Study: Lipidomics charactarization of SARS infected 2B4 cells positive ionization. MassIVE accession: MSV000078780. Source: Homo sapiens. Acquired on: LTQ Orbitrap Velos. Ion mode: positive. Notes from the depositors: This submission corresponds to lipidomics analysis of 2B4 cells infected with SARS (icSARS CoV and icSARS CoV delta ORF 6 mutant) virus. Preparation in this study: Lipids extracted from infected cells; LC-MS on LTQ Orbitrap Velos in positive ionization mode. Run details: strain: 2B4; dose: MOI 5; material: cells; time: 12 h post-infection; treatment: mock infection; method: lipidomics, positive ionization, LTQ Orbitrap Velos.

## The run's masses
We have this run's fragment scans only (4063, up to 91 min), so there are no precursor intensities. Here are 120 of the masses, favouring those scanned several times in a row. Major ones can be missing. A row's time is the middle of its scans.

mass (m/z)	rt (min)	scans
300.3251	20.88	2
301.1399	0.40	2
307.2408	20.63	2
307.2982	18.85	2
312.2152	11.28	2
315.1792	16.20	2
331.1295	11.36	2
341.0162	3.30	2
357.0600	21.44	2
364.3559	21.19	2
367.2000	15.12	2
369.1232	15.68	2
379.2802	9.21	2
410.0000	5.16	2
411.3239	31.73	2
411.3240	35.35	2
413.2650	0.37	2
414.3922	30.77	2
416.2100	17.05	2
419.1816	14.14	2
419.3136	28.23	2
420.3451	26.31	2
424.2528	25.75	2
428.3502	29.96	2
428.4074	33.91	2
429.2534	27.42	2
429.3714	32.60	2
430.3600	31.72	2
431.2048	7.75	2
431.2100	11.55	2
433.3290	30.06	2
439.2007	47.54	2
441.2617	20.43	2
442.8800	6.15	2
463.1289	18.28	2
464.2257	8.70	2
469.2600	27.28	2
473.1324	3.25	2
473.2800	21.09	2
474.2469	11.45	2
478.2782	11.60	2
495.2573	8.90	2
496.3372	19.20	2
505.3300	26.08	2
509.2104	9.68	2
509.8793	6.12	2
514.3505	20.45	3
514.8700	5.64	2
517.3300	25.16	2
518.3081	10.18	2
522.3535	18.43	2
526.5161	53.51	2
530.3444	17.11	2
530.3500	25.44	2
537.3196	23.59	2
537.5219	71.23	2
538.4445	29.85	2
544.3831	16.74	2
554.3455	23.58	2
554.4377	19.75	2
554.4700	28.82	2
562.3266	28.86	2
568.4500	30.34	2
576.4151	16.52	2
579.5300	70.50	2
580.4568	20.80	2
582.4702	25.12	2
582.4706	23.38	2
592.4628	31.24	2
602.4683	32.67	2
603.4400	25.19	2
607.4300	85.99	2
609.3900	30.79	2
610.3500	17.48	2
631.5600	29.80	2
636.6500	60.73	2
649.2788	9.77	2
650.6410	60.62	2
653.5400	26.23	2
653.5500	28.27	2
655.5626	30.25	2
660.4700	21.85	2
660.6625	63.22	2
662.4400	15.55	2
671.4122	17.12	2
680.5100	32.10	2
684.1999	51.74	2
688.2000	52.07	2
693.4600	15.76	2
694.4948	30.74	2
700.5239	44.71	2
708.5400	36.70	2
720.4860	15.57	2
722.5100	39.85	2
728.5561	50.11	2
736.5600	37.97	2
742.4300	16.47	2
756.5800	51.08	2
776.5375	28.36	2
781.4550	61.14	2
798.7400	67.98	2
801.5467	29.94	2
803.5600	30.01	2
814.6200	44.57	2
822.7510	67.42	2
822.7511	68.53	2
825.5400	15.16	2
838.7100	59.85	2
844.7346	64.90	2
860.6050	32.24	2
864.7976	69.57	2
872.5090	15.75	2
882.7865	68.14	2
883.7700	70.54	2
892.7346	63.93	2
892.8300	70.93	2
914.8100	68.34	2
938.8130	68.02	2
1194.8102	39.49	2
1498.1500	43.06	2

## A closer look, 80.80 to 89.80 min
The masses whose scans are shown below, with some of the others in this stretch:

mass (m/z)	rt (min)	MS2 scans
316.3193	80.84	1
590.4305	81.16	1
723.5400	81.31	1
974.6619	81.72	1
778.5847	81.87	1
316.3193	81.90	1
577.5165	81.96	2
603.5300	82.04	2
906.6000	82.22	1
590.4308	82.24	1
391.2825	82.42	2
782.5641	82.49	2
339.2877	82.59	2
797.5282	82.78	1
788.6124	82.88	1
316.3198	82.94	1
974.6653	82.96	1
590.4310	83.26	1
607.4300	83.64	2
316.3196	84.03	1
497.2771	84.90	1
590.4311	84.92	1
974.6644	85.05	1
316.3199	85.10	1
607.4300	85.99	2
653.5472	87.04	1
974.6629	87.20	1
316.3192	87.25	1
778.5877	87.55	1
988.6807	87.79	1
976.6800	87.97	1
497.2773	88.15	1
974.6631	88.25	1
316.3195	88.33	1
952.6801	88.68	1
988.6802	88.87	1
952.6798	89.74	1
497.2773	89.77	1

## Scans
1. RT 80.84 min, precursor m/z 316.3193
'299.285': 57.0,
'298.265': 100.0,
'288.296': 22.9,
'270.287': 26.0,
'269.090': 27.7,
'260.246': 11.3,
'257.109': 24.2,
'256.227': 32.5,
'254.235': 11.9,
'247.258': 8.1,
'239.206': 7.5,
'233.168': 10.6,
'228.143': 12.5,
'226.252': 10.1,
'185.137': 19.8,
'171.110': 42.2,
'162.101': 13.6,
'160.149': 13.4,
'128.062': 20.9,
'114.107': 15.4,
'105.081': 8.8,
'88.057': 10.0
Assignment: Tentative composition C19H42NO2+. This scan alone may not settle the call.

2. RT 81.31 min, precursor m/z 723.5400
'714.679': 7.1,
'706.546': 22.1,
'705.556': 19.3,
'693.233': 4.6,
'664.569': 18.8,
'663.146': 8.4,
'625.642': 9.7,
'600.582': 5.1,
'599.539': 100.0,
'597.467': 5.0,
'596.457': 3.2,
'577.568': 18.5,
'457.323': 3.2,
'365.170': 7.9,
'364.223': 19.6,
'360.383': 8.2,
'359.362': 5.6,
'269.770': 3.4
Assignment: Tentative formulas, best first: C41H76N2O6P+ 0.11.

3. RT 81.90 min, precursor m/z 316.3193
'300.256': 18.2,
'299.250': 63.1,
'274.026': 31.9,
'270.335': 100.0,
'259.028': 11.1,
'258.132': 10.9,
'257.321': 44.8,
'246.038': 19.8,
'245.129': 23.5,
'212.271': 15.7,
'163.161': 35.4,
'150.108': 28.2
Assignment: Tentative composition C19H42NO2+.

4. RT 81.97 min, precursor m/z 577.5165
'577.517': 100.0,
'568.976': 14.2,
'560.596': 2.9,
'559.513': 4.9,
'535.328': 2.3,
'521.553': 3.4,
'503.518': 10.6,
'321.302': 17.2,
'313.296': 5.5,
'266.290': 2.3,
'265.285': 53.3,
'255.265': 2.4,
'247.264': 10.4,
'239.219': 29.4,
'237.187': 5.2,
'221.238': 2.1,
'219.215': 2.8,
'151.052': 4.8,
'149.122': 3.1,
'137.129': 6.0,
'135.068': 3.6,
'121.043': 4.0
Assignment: Ion formula C37H69O4+; adduct and structure open. This scan alone may not settle the call.

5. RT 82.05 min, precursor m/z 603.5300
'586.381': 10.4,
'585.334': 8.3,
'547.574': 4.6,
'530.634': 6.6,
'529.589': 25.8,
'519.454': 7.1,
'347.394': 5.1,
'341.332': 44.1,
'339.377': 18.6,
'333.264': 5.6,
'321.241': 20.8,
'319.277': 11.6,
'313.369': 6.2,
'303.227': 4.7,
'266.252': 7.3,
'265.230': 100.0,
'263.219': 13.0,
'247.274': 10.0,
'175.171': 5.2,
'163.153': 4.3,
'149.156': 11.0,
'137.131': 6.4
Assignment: Tentative composition C39H71O4+. This scan alone may not settle the call. Some main peaks are unassigned, so the spectrum may be mixed.

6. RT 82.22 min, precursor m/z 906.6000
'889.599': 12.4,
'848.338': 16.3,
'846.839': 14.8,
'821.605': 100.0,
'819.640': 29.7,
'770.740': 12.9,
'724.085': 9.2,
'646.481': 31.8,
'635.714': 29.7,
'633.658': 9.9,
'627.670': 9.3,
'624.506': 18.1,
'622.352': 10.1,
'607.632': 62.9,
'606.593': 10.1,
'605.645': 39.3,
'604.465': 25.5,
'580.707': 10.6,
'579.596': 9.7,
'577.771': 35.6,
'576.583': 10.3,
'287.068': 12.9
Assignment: Tentative composition C47H89NO13P+. Another ion of the same compound would help confirm this.

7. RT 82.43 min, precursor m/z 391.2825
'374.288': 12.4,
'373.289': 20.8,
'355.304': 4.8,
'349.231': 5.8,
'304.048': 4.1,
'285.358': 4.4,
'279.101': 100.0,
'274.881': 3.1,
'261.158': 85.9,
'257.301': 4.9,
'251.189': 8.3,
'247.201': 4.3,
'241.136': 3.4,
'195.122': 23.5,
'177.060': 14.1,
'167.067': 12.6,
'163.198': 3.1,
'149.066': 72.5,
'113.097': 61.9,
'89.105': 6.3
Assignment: Tentative composition C24H39O4+. This scan alone may not settle the call. Some main peaks are unassigned, so the spectrum may be mixed.

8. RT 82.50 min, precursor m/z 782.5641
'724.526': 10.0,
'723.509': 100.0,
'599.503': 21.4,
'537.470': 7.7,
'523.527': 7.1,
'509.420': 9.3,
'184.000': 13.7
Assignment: Tentative composition C44H81NO8P+. This scan alone may not settle the call. Some main peaks are unassigned, so the spectrum may be mixed.

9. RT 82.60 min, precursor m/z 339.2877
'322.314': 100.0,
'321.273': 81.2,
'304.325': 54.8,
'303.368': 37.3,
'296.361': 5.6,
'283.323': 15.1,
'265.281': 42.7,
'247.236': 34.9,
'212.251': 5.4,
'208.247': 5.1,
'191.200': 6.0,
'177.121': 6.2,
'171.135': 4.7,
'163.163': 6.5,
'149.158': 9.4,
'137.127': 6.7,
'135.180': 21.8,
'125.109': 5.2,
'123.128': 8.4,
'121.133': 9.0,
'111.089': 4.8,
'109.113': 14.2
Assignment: Ion formula C21H39O3+; adduct and structure open. This scan alone may not settle the call. Some main peaks are unassigned, so the spectrum may be mixed.

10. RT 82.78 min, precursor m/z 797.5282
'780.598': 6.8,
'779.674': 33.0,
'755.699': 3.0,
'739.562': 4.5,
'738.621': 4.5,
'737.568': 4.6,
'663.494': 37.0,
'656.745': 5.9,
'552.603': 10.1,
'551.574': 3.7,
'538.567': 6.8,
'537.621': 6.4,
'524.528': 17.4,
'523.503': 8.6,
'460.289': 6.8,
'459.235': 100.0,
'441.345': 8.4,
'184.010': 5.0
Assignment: Likely formula C42H79O10P ([M+Na]+, ion C42H79NaO10P+). Likely class: Glycerophospholipids. This scan alone may not settle the call.
Peak formulas, by exact mass:
- 441.345 C24H51NaO3P+
- 459.235 C19H40O10P+

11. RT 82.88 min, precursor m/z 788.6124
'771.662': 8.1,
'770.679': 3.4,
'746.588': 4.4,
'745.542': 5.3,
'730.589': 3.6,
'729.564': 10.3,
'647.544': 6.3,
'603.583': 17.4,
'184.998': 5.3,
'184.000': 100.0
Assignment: Likely the lipid PC 36:1 (C44H86NO8P, [M+H]+).
Peak formulas, by exact mass:
- 184.000 C3H7NO6P+
- 603.583 C37H80O3P+

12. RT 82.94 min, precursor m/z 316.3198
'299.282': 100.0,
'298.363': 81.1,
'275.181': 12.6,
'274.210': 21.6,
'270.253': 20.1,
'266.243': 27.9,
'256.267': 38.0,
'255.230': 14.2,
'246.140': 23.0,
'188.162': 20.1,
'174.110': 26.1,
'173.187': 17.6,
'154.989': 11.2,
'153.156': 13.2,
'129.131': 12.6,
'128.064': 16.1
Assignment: Ion formula C19H42NO2+; adduct and structure open. Some main peaks are unassigned, so the spectrum may be mixed.

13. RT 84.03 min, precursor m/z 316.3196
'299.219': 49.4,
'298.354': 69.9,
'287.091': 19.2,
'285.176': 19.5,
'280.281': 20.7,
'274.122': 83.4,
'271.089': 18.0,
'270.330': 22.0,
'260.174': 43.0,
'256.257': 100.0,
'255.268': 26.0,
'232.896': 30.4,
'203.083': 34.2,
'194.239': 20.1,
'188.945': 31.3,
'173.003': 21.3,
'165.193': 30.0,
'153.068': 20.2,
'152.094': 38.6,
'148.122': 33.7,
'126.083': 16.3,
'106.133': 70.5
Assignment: Tentative composition C19H42NO2+.

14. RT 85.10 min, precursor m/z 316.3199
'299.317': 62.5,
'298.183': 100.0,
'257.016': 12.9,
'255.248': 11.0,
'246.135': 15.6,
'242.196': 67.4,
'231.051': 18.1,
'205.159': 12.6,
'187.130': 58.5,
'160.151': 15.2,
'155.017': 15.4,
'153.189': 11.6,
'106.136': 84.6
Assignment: Tentative composition C19H42NO2+.

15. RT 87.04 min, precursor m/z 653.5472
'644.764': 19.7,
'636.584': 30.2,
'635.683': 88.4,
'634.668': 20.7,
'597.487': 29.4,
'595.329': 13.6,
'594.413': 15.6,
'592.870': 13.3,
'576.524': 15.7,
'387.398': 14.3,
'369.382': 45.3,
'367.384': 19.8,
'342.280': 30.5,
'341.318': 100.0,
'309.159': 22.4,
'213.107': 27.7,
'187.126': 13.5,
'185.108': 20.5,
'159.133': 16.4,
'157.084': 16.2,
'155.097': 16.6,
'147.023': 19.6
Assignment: Tentative composition C43H73O4+. This scan alone may not settle the call.

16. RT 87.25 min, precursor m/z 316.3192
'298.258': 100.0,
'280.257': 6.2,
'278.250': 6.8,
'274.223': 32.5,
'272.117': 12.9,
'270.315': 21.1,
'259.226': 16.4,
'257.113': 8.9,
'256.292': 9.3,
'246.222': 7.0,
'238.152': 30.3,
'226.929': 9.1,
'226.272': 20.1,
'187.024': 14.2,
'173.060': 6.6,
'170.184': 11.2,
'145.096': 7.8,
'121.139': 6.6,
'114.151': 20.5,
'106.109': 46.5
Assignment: Tentative composition C19H42NO2+.

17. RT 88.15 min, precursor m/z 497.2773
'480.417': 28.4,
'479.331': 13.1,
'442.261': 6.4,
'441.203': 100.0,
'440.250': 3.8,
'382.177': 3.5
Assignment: Tentative composition C28H43NaO4P+. Another ion of the same compound would help confirm this. Some main peaks are unassigned, so the spectrum may be mixed.

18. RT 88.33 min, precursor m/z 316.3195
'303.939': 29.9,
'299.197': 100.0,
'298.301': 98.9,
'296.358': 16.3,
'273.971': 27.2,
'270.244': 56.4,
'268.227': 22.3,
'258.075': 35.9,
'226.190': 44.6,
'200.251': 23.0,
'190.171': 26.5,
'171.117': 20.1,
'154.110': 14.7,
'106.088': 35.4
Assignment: Tentative composition C19H42NO2+.

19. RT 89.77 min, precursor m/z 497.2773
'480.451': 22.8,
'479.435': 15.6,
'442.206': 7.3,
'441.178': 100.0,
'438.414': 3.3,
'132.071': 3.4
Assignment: Ion formula C28H43NaO4P+; adduct and structure open. Another ion of the same compound would help confirm this. Some main peaks are unassigned, so the spectrum may be mixed.

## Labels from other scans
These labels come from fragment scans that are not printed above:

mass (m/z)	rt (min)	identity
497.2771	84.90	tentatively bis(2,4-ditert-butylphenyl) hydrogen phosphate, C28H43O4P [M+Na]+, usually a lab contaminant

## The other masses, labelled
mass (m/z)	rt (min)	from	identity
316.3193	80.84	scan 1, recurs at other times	tentatively C19H42NO2+ (perhaps background, or a peak's tail)
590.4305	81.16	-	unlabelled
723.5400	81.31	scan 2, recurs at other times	unlabelled (perhaps background, or a peak's tail)
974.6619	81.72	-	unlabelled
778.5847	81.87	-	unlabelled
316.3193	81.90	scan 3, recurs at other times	tentatively C19H42NO2+ (perhaps background, or a peak's tail)
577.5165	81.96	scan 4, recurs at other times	probably C37H69O4+ (perhaps background, or a peak's tail)
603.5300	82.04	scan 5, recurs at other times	tentatively C39H71O4+ (the spectrum may be mixed) (perhaps background, or a peak's tail)
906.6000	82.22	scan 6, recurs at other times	tentatively C47H89NO13P+ (perhaps background, or a peak's tail)
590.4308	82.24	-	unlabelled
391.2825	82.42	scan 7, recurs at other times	tentatively C24H39O4+ (the spectrum may be mixed) (perhaps background, or a peak's tail)
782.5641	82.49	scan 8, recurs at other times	tentatively C44H81NO8P+ (the spectrum may be mixed) (perhaps background, or a peak's tail)
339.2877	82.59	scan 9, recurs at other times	probably C21H39O3+ (the spectrum may be mixed) (perhaps background, or a peak's tail)
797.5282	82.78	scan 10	probably C42H79O10P [M+Na]+
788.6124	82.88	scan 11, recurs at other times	likely PC 36:1, C44H86NO8P [M+H]+ (perhaps background, or a peak's tail)
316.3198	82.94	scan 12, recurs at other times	probably C19H42NO2+ (the spectrum may be mixed) (perhaps background, or a peak's tail)
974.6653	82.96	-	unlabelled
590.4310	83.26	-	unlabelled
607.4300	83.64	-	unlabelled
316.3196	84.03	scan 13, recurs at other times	tentatively C19H42NO2+ (perhaps background, or a peak's tail)
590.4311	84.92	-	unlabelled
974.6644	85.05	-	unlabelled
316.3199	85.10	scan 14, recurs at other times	tentatively C19H42NO2+ (perhaps background, or a peak's tail)
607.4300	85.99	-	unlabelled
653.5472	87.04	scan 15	tentatively C43H73O4+
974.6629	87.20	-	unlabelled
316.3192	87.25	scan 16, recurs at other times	tentatively C19H42NO2+ (perhaps background, or a peak's tail)
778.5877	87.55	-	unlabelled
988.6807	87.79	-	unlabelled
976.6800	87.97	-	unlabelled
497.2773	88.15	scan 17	tentatively C28H43NaO4P+ (the spectrum may be mixed)
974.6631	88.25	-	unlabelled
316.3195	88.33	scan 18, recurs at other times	tentatively C19H42NO2+ (perhaps background, or a peak's tail)
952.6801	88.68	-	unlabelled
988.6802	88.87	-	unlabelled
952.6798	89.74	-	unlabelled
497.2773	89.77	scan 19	probably C28H43NaO4P+ (the spectrum may be mixed)